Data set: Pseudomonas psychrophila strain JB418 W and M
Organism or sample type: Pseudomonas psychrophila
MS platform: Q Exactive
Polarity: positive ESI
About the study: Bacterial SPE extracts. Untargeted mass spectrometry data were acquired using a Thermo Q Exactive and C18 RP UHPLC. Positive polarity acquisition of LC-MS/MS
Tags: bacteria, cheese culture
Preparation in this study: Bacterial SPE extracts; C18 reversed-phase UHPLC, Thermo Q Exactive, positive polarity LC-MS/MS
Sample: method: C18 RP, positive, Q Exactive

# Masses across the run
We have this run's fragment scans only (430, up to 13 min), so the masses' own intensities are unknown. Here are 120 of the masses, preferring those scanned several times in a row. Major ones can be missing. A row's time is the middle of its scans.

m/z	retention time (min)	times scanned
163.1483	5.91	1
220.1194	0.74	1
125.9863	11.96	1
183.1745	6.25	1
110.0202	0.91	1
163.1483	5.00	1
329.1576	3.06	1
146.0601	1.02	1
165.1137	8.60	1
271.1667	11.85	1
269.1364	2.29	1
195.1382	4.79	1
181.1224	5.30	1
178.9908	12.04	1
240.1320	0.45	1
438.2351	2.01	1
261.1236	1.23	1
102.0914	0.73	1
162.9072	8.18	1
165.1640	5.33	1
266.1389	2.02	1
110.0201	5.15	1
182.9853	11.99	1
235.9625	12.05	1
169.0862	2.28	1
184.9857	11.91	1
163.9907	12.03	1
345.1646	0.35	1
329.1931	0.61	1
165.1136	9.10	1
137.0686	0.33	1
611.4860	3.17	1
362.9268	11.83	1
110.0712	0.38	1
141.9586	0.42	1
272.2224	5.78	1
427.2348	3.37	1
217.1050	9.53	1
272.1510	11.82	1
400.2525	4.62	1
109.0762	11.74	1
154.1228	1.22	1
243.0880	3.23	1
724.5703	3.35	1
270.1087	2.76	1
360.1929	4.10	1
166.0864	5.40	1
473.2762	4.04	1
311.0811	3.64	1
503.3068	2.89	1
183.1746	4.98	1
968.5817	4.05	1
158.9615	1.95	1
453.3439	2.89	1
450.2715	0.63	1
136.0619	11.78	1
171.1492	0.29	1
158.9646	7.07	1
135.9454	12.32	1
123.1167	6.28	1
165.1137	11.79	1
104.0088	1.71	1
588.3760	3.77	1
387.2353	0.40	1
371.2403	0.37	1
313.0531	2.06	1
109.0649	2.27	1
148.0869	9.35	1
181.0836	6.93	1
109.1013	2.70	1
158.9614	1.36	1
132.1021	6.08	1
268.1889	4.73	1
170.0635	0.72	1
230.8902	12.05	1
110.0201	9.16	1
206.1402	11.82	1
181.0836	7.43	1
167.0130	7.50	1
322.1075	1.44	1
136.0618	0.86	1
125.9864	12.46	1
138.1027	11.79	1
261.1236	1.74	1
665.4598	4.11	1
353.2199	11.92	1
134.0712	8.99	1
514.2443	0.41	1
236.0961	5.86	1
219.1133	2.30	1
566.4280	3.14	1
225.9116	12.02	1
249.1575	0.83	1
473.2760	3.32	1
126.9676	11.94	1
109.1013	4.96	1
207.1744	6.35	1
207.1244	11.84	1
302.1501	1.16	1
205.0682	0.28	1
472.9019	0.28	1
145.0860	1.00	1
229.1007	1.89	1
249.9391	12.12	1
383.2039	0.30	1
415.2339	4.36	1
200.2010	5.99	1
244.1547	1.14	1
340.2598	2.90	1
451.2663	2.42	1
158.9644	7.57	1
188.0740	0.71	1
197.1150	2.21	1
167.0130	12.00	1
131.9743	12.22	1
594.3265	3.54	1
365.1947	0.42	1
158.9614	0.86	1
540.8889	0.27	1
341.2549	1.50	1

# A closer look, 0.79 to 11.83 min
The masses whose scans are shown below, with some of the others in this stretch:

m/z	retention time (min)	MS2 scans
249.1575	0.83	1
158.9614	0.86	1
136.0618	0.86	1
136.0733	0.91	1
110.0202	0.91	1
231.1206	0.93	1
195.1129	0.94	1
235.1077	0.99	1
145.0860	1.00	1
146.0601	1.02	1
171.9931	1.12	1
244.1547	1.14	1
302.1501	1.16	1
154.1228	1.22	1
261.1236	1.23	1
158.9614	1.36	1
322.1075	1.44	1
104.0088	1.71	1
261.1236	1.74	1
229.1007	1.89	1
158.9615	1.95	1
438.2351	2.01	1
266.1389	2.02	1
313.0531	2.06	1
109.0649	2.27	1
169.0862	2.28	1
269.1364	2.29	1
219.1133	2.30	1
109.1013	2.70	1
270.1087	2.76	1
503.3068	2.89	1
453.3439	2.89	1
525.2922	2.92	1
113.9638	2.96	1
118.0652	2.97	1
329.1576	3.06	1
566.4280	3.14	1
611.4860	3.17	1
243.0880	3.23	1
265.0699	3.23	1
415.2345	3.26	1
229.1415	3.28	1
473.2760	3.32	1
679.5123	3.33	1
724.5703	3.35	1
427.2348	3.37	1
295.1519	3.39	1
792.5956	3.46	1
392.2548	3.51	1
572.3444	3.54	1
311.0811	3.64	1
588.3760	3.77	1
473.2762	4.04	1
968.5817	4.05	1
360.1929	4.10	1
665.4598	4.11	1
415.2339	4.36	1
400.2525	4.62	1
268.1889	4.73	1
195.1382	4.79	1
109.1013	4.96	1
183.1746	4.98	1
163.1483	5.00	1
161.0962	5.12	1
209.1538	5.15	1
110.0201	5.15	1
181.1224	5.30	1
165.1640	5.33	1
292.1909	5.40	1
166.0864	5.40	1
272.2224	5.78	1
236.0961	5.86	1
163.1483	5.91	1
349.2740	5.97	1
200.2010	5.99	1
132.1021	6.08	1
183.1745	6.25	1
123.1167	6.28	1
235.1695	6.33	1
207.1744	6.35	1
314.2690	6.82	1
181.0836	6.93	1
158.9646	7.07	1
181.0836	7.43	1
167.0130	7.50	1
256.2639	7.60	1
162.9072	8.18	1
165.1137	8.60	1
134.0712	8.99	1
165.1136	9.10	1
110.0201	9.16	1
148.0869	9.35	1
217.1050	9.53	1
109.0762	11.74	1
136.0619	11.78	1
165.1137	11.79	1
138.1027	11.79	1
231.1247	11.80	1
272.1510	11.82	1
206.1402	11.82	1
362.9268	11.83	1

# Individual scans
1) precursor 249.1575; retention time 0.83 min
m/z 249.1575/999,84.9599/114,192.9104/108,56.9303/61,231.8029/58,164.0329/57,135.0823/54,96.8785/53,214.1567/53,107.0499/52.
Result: Composition C12H22N2NaO2+; not identified further. Another ion of the same compound would help confirm this.

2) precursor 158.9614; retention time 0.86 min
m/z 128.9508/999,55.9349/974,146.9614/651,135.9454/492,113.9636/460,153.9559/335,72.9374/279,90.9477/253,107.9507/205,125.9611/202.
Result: Likely salt cluster ion. Estimated probability 0.80.

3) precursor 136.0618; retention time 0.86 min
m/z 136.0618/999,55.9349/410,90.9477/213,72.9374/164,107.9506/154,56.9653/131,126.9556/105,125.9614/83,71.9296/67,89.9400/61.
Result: Likely inorganic or metal-containing ion. Estimated probability 0.80.

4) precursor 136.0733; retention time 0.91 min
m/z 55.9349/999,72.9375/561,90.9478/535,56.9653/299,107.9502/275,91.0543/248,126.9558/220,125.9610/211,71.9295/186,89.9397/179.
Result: Likely inorganic or metal-containing ion. Estimated probability 0.80.

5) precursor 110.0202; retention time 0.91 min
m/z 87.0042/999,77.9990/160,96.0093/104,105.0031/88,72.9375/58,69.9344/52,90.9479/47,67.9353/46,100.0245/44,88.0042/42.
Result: Likely inorganic or metal-containing ion. Estimated probability 0.92.

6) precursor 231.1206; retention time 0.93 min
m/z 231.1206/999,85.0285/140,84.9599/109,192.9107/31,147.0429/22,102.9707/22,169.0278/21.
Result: Likely inorganic or metal-containing ion. A better scan would help confirm this. Estimated probability 0.78.

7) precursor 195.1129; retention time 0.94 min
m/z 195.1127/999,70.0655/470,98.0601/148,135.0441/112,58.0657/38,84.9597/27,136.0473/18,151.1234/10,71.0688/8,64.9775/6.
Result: Tentatively O=C1C2CCCN2C(=O)C2CCCN12 or a related isomer (C10H14N2O2, [M+H]+). Estimated probability 0.65.
Peak assignments: 195.1127 = precursor; 135.0441 = C8H7O2+; 98.0601 = C5H8NO+; 70.0655 = C4H8N+; 58.0657 = C3H8N+

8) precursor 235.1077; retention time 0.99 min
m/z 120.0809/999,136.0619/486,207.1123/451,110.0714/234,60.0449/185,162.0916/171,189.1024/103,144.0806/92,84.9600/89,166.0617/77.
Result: Tentatively CYCLO(-PHE-SER), O=C1NC(Cc2ccccc2)C(=O)NC1CO or a related isomer (C12H14N2O3, [M+H]+). Estimated probability 0.59. Class: Carboxylic acids and derivatives.
Peak assignments: 207.1123 = C11H15N2O2+; 189.1024 = C11H13N2O+; 162.0916 = C10H12NO+; 144.0806 = C10H10N+; 120.0809 = C8H10N+; 60.0449 = C2H6NO+

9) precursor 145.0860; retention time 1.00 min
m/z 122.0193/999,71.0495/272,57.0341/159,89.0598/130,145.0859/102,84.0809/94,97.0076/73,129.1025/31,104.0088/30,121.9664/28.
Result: Composition C7H13O3+; not identified further. Much of the strong signal is not assigned to this ion.

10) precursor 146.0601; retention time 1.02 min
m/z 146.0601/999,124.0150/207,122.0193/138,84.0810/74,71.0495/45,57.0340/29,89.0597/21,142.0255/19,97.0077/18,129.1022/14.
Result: Composition C9H8NO+; not identified further.

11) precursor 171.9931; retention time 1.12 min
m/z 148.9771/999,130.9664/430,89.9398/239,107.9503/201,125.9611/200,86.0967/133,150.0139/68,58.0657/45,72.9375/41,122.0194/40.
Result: Likely inorganic or metal-containing ion. Estimated probability 0.80.

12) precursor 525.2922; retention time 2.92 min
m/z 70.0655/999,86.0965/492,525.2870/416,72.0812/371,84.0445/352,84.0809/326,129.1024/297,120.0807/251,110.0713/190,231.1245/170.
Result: Fragments with one fitting formula: 129.1024 C6H13N2O+, 120.0807 C8H10N+, 110.0713 C5H8N3+, 86.0965 C5H12N+, 84.0809 C5H10N+, 84.0445 C4H6NO+, 72.0812 C4H10N+, 70.0655 C4H8N+. Commonly read as 120.0807 (phenylalanine immonium), 110.0713 (histidine immonium), 86.0965 (leucine or isoleucine immonium), though other structures fit. Formula candidates: C25H41N4O8+, score 0.15. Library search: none.

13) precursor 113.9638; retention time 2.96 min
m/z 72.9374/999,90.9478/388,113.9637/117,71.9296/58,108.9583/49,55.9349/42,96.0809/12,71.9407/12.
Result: Likely inorganic or metal-containing ion. Estimated probability 0.80.

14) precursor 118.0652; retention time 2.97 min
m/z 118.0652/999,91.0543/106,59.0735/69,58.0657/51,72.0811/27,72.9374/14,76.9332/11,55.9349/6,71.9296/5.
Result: Composition C8H8N+; not identified further. A better scan would help confirm this.

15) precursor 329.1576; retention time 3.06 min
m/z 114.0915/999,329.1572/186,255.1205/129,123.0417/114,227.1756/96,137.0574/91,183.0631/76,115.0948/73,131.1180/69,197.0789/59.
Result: Tentative composition C14H26NaO7+. A better scan would help confirm this. Much of the strong signal is not assigned to this ion.

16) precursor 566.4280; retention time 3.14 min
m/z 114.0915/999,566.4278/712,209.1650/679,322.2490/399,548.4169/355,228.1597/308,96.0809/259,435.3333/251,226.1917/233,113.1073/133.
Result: Tentatively O=C1CCCCCNC(=O)CCCCCNC(=O)CCCCCNC(=O)CCCCCNC(=O)CCCCCN1 (C30H55N5O5, [M+H]+). Estimated probability 0.58.
Peak assignments: 566.4278 = precursor; 548.4169 = C30H54N5O4+; 435.3333 = C24H43N4O3+; 322.2490 = C18H32N3O2+; 228.1597 = C12H22NO3+; 226.1917 = C12H24N3O+; 209.1650 = C12H21N2O+; 114.0915 = C6H12NO+; 113.1073 = C6H13N2+; 96.0809 = C6H10N+
Possible structures for C30H55N5O5 [M+H]+ (probability): O=C1CCCCCNC(=O)CCCCCNC(=O)CCCCCNC(=O)CCCCCNC(=O)CCCCCN1 0.58; other 0.42

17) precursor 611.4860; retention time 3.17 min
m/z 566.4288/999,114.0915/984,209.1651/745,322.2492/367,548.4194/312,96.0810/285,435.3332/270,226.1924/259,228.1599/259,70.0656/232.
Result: Losses from the precursor: C2H7N to 566.4288. Fragments with one fitting formula: 114.0915 C6H12NO+, 96.0810 C6H10N+, 70.0656 C4H8N+. Commonly read as 70.0656 (proline immonium), though other structures fit. Formula: undetermined. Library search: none.

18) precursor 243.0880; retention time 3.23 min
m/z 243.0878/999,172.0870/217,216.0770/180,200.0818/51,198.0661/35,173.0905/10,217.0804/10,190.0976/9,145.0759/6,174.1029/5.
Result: Neutral formula C12H10N4O2 ([M+H]+); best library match lumichrome, SMILES Cc1cc2nc3[nH]c(=O)[nH]c(=O)c3nc2cc1C. (Pteridines and derivatives).
Peak assignments: 243.0878 = precursor; 216.0770 = C11H10N3O2+; 200.0818 = C11H10N3O+; 198.0661 = C11H8N3O+; 172.0870 = C10H10N3+

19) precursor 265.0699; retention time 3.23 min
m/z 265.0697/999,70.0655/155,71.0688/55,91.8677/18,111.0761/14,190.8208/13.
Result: Appears at about the same time as scan 18, and together they fit one molecule, C12H10N4O2, as [M+H]+ there and [M+Na]+ here. That would make the ion C12H10N4NaO2+.

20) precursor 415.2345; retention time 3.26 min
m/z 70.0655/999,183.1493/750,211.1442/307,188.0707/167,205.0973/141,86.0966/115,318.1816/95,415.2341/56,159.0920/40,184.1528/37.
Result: Likely formula C22H30N4O4 ([M+H]+, ion C22H31N4O4+). Estimated probability 1.00.
Peak assignments: 415.2341 = precursor; 318.1816 = C17H24N3O3+; 211.1442 = C11H19N2O2+; 205.0973 = C11H13N2O2+; 188.0707 = C11H10NO2+; 183.1493 = C10H19N2O+; 159.0920 = C10H11N2+; 86.0966 = C5H12N+; 70.0655 = C4H8N+
Possible structures for C22H30N4O4 [M+H]+ (probability): CC(C)CC(NC(=O)C1CCCN1)C(=O)NC(Cc1c[nH]c2ccccc12)C(=O)O 0.23; CCC(C)C(NC(=O)C1CCCN1)C(=O)NC(Cc1c[nH]c2ccccc12)C(=O)O 0.10; other 0.67

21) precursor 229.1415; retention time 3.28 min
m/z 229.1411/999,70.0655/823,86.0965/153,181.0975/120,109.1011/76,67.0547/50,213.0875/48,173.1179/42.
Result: Fragments with one fitting formula: 173.1179 C9H17O3+, 109.1011 C8H13+, 86.0965 C5H12N+, 70.0655 C4H8N+. Commonly read as 86.0965 (leucine or isoleucine immonium), 70.0655 (proline immonium), though other structures fit. Formula: undetermined. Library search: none.

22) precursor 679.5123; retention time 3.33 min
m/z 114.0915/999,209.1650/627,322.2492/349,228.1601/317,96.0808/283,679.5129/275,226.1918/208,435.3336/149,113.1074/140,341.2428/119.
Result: Tentative composition C36H67N6O6+. A better scan would help confirm this. Estimated probability 0.88.
Peak assignments: 679.5129 = precursor; 435.3336 = C24H43N4O3+; 322.2492 = C18H32N3O2+; 228.1601 = C12H22NO3+; 226.1918 = C12H24N3O+; 209.1650 = C12H21N2O+; 114.0915 = C6H12NO+; 113.1074 = C6H13N2+; 96.0808 = C6H10N+

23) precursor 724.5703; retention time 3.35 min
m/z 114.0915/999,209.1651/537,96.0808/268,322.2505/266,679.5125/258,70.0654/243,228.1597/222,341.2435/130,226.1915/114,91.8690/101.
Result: Losses from the precursor: C2H7N to 679.5125. Fragments with one fitting formula: 114.0915 C6H12NO+, 96.0808 C6H10N+, 70.0654 C4H8N+. Commonly read as 70.0654 (proline immonium), though other structures fit. Formula: undetermined. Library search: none.

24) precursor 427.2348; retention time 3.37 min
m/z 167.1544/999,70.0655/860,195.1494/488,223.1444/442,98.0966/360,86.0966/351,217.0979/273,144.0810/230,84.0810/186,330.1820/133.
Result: Likely formula C23H30N4O4 ([M+H]+, ion C23H31N4O4+). Estimated probability 0.72.
Peak assignments: 330.1820 = C18H24N3O3+; 223.1444 = C12H19N2O2+; 217.0979 = C12H13N2O2+; 195.1494 = C11H19N2O+; 167.1544 = C10H19N2+; 144.0810 = C10H10N+; 98.0966 = C6H12N+; 86.0966 = C5H12N+; 84.0810 = C5H10N+; 70.0655 = C4H8N+

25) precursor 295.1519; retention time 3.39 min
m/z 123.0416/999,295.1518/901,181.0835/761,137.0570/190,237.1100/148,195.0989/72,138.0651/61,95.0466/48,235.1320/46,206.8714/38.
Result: Tentative composition C14H24NaO5+. Estimated probability 0.75.
Peak assignments: 295.1518 = precursor; 237.1100 = C11H18NaO4+; 195.0989 = C9H16NaO3+; 181.0835 = C8H14NaO3+; 137.0570 = C6H10NaO2+; 123.0416 = C5H8NaO2+; 95.0466 = C4H8NaO+

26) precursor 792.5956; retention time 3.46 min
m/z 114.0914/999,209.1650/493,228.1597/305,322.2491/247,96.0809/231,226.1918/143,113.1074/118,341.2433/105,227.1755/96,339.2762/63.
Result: Fragments with one fitting formula: 114.0914 C6H12NO+, 113.1074 C6H13N2+, 96.0809 C6H10N+. Formula: undetermined. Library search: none.

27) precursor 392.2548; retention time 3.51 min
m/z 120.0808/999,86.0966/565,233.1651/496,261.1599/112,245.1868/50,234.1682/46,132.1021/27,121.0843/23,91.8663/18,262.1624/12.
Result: Tentatively Phe-Leu-Leu, CC(C)CC(NC(=O)C(CC(C)C)NC(=O)C(N)Cc1ccccc1)C(=O)O or a related isomer (C21H33N3O4, [M+H]+). Estimated probability 0.53. Class: Polypeptides.
Peak assignments: 261.1599 = C15H21N2O2+; 245.1868 = C12H25N2O3+; 233.1651 = C14H21N2O+; 120.0808 = C8H10N+; 86.0966 = C5H12N+
Possible structures for C21H33N3O4 [M+H]+ (probability): Phe-Leu-Leu, CC(C)CC(NC(=O)C(CC(C)C)NC(=O)C(N)Cc1ccccc1)C(=O)O 0.34; Phe-Leu-Ile, CCC(C)C(NC(=O)C(CC(C)C)NC(=O)C(N)Cc1ccccc1)C(=O)O 0.14; Phe-Ile-Leu, CCC(C)C(NC(=O)C(N)Cc1ccccc1)C(=O)NC(CC(C)C)C(=O)O 0.08; Phe-Ile-Ile, CCC(C)C(NC(=O)C(NC(=O)C(N)Cc1ccccc1)C(C)CC)C(=O)O 0.05; other 0.39

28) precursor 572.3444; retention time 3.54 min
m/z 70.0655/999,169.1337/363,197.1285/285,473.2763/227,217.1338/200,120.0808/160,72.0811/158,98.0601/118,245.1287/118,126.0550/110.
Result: Tentatively CC(C)CC(NC(=O)C(Cc1ccccc1)NC(=O)C1CCCN1C(=O)C1CCCN1C(=O)C(N)C(C)C)C(=O)O or a related isomer (C30H45N5O6, [M+H]+). Estimated probability 0.62. Class: Polypeptides.
Peak assignments: 473.2763 = C25H37N4O5+; 245.1287 = C14H17N2O2+; 217.1338 = C13H17N2O+; 197.1285 = C10H17N2O2+; 169.1337 = C9H17N2O+; 126.0550 = C6H8NO2+; 120.0808 = C8H10N+; 98.0601 = C5H8NO+; 72.0811 = C4H10N+; 70.0655 = C4H8N+

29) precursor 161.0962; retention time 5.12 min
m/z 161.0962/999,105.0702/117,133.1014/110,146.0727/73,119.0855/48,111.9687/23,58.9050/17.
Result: Composition C11H13O+; not identified further. Estimated probability 1.00.
Peak assignments: 161.0962 = precursor; 146.0727 = C10H10O+•; 133.1014 = C10H13+; 119.0855 = C9H11+; 105.0702 = C8H9+

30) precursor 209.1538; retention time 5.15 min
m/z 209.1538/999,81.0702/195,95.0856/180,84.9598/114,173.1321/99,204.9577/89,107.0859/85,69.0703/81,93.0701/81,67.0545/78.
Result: Composition C13H21O2+; not identified further. Estimated probability 0.97.
Peak assignments: 209.1538 = precursor; 173.1321 = C13H17+; 107.0859 = C8H11+; 95.0856 = C7H11+; 93.0701 = C7H9+; 81.0702 = C6H9+; 69.0703 = C5H9+; 67.0545 = C5H7+

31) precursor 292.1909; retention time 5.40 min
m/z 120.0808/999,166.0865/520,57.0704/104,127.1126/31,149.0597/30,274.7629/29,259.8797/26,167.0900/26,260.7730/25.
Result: C17H25NO3, seen as [M+H]+. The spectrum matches Phe-C8:0, CCCCCCCC(=O)NC(Cc1ccccc1)C(=O)O (MSI level 2).
Peak assignments: 166.0865 = C9H12NO2+ from *NC(Cc1ccccc1)C(=O)O; 149.0597 = C9H9O2+ from *C(Cc1ccccc1)C(=O)O; 127.1126 = C8H15O+ from *C(=O)CCCCCCC; 120.0808 = C8H10N+ phenylalanine immonium; 57.0704 = C4H9+ from *CCCC

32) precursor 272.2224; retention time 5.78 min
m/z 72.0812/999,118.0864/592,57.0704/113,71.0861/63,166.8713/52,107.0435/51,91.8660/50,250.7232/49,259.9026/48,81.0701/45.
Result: Likely formula C15H29NO3 ([M+H]+, ion C15H30NO3+). Estimated probability 0.96. Class: Carboxylic acids and derivatives.
Peak assignments: 118.0864 = C5H12NO2+; 81.0701 = C6H9+; 72.0812 = C4H10N+; 71.0861 = C5H11+; 57.0704 = C4H9+
Possible structures for C15H29NO3 [M+H]+ (probability): 2-(decanoylamino)pentanoic acid, CCCCCCCCCC(=O)NC(CCC)C(=O)O 0.44; other 0.56

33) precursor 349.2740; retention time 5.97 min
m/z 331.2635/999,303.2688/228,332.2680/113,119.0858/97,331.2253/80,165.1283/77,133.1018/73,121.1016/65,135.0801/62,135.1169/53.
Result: Composition C22H37O3+; not identified further. Estimated probability 1.00.
Peak assignments: 331.2635 = C22H35O2+; 303.2688 = C21H35O+; 165.1283 = C11H17O+; 135.1169 = C10H15+; 135.0801 = C9H11O+; 133.1018 = C10H13+; 121.1016 = C9H13+; 119.0858 = C9H11+

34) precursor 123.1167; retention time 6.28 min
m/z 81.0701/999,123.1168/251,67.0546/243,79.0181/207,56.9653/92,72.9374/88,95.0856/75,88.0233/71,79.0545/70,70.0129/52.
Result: Composition C9H15+; not identified further. Estimated probability 1.00.
Peak assignments: 123.1168 = precursor; 95.0856 = C7H11+; 81.0701 = C6H9+; 79.0545 = C6H7+; 67.0546 = C5H7+

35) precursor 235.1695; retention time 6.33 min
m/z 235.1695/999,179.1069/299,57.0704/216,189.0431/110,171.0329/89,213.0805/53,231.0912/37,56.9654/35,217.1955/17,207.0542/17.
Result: Likely formula C15H22O2 ([M+H]+, ion C15H23O2+). Estimated probability 0.96.
Peak assignments: 235.1695 = precursor; 179.1069 = C11H15O2+; 57.0704 = C4H9+
Possible structures for C15H22O2 [M+H]+ (probability): 3,5-Ditert-butyl-4-hydroxybenzaldehyde, CC(C)(C)c1cc(C=O)cc(C(C)(C)C)c1O 0.33; 3,5-Di-tert-butylsalicylaldehyde, CC(C)(C)c1cc(C=O)c(O)c(C(C)(C)C)c1 0.14; other 0.53

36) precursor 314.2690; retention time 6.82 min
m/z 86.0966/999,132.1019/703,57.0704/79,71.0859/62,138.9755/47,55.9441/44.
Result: Likely formula C18H35NO3 ([M+H]+, ion C18H36NO3+). Estimated probability 0.98. Class: Carboxylic acids and derivatives.
Peak assignments: 132.1019 = C6H14NO2+; 86.0966 = C5H12N+; 71.0859 = C5H11+; 57.0704 = C4H9+

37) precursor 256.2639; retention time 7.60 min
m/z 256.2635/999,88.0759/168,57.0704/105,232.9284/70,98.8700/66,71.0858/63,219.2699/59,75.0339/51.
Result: Likely formula C16H33NO ([M+H]+, ion C16H34NO+). Estimated probability 0.95.
Peak assignments: 256.2635 = precursor; 88.0759 = C4H10NO+; 71.0858 = C5H11+; 57.0704 = C4H9+
Possible structures for C16H33NO [M+H]+ (probability): 4-Dodecylmorpholine, CCCCCCCCCCCCN1CCOCC1 0.31; other 0.69

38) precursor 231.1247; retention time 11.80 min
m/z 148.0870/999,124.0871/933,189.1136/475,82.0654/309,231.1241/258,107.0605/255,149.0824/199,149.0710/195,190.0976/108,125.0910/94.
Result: Likely formula C12H14N4O ([M+H]+, ion C12H15N4O+). Estimated probability 0.96.
Peak assignments: 231.1241 = precursor; 190.0976 = C10H12N3O+; 189.1136 = C10H13N4+; 149.0824 = C7H9N4+; 149.0710 = C8H9N2O+; 148.0870 = C8H10N3+; 124.0871 = C6H10N3+; 107.0605 = C6H7N2+; 82.0654 = C5H8N+

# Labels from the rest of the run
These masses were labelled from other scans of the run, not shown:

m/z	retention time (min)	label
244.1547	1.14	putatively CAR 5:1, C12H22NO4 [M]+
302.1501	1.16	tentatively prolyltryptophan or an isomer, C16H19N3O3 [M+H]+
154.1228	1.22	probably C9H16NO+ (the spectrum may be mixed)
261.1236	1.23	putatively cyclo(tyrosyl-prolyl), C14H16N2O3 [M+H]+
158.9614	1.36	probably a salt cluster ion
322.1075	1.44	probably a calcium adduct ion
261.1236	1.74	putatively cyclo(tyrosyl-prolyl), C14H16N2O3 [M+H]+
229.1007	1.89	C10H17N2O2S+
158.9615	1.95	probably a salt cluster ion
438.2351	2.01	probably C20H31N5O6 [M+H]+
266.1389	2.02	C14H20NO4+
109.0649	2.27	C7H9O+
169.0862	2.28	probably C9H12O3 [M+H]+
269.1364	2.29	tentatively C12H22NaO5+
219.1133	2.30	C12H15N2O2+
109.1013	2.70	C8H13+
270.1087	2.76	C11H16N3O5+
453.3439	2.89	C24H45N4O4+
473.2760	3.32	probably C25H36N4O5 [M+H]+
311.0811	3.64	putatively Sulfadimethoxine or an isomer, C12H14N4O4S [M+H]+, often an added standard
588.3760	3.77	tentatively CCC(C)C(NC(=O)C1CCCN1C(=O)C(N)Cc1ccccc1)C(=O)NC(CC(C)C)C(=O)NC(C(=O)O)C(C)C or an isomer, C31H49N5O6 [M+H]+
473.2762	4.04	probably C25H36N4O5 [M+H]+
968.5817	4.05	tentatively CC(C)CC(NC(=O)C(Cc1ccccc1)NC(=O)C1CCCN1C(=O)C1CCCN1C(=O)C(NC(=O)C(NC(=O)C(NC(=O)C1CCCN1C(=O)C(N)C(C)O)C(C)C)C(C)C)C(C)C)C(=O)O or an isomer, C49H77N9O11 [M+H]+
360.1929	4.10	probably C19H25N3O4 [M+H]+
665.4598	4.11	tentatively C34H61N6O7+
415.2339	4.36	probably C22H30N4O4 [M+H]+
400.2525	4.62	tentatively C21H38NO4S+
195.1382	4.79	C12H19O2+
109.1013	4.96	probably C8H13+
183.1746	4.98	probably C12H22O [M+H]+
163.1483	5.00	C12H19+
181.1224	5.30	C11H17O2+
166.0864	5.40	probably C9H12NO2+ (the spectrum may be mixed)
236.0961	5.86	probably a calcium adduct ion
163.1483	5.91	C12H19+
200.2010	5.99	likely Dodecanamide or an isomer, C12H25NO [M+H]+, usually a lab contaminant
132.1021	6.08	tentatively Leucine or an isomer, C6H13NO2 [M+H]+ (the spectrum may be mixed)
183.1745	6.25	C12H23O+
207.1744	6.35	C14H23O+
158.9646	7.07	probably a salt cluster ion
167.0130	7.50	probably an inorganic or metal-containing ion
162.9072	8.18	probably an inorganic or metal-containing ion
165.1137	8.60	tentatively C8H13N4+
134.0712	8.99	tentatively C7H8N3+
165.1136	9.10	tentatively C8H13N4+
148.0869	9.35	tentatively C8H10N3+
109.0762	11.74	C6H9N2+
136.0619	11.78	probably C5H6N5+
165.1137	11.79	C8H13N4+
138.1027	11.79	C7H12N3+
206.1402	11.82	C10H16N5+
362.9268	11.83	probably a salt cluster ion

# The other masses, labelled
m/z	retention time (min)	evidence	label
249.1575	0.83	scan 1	probably C12H22N2NaO2+
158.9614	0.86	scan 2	probably a salt cluster ion
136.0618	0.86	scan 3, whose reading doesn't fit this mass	no label
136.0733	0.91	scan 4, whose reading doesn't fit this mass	no label
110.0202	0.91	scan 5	probably an inorganic or metal-containing ion
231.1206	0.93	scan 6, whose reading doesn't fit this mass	no label
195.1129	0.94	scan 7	tentatively O=C1C2CCCN2C(=O)C2CCCN12 or an isomer, C10H14N2O2 [M+H]+
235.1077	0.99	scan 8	tentatively CYCLO(-PHE-SER) or an isomer, C12H14N2O3 [M+H]+
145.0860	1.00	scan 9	probably C7H13O3+ (the spectrum may be mixed)
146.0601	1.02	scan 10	probably C9H8NO+
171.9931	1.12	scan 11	probably an inorganic or metal-containing ion
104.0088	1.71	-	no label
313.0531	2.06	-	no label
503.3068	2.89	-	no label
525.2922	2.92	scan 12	no label
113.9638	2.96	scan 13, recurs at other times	probably an inorganic or metal-containing ion (perhaps background, or a peak's tail)
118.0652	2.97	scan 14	probably C8H8N+
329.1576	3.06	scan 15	tentatively C14H26NaO7+ (the spectrum may be mixed)
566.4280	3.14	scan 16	tentatively O=C1CCCCCNC(=O)CCCCCNC(=O)CCCCCNC(=O)CCCCCNC(=O)CCCCCN1, C30H55N5O5 [M+H]+, usually a lab contaminant
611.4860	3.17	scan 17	no label
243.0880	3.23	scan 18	putatively lumichrome, C12H10N4O2 [M+H]+
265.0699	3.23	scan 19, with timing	probably [M+Na]+ of the molecule that gives 243.0880 (putatively lumichrome)
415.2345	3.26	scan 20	probably C22H30N4O4 [M+H]+
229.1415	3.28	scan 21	no label
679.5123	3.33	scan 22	tentatively C36H67N6O6+
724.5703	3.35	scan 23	no label
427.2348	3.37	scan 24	probably C23H30N4O4 [M+H]+
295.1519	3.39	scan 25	tentatively C14H24NaO5+
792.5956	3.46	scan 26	no label
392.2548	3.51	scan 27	tentatively Phe-Leu-Leu or an isomer, C21H33N3O4 [M+H]+
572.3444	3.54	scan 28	tentatively CC(C)CC(NC(=O)C(Cc1ccccc1)NC(=O)C1CCCN1C(=O)C1CCCN1C(=O)C(N)C(C)C)C(=O)O or an isomer, C30H45N5O6 [M+H]+
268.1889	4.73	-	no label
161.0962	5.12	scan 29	C11H13O+
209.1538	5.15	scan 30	C13H21O2+
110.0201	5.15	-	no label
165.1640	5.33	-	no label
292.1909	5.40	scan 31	putatively Phe-C8:0, C17H25NO3 [M+H]+
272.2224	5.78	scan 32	probably C15H29NO3 [M+H]+
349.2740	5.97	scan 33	C22H37O3+
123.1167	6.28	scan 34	C9H15+
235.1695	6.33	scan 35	probably C15H22O2 [M+H]+
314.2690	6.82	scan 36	probably C18H35NO3 [M+H]+
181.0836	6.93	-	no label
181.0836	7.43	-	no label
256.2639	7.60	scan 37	probably C16H33NO [M+H]+
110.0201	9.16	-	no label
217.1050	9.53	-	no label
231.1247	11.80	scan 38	probably C12H14N4O [M+H]+
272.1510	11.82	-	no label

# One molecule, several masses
- At 3.23 min, 2 masses probably come from one molecule, putatively lumichrome (C12H10N4O2): 243.0880 [M+H]+ and 265.0699 [M+Na]+.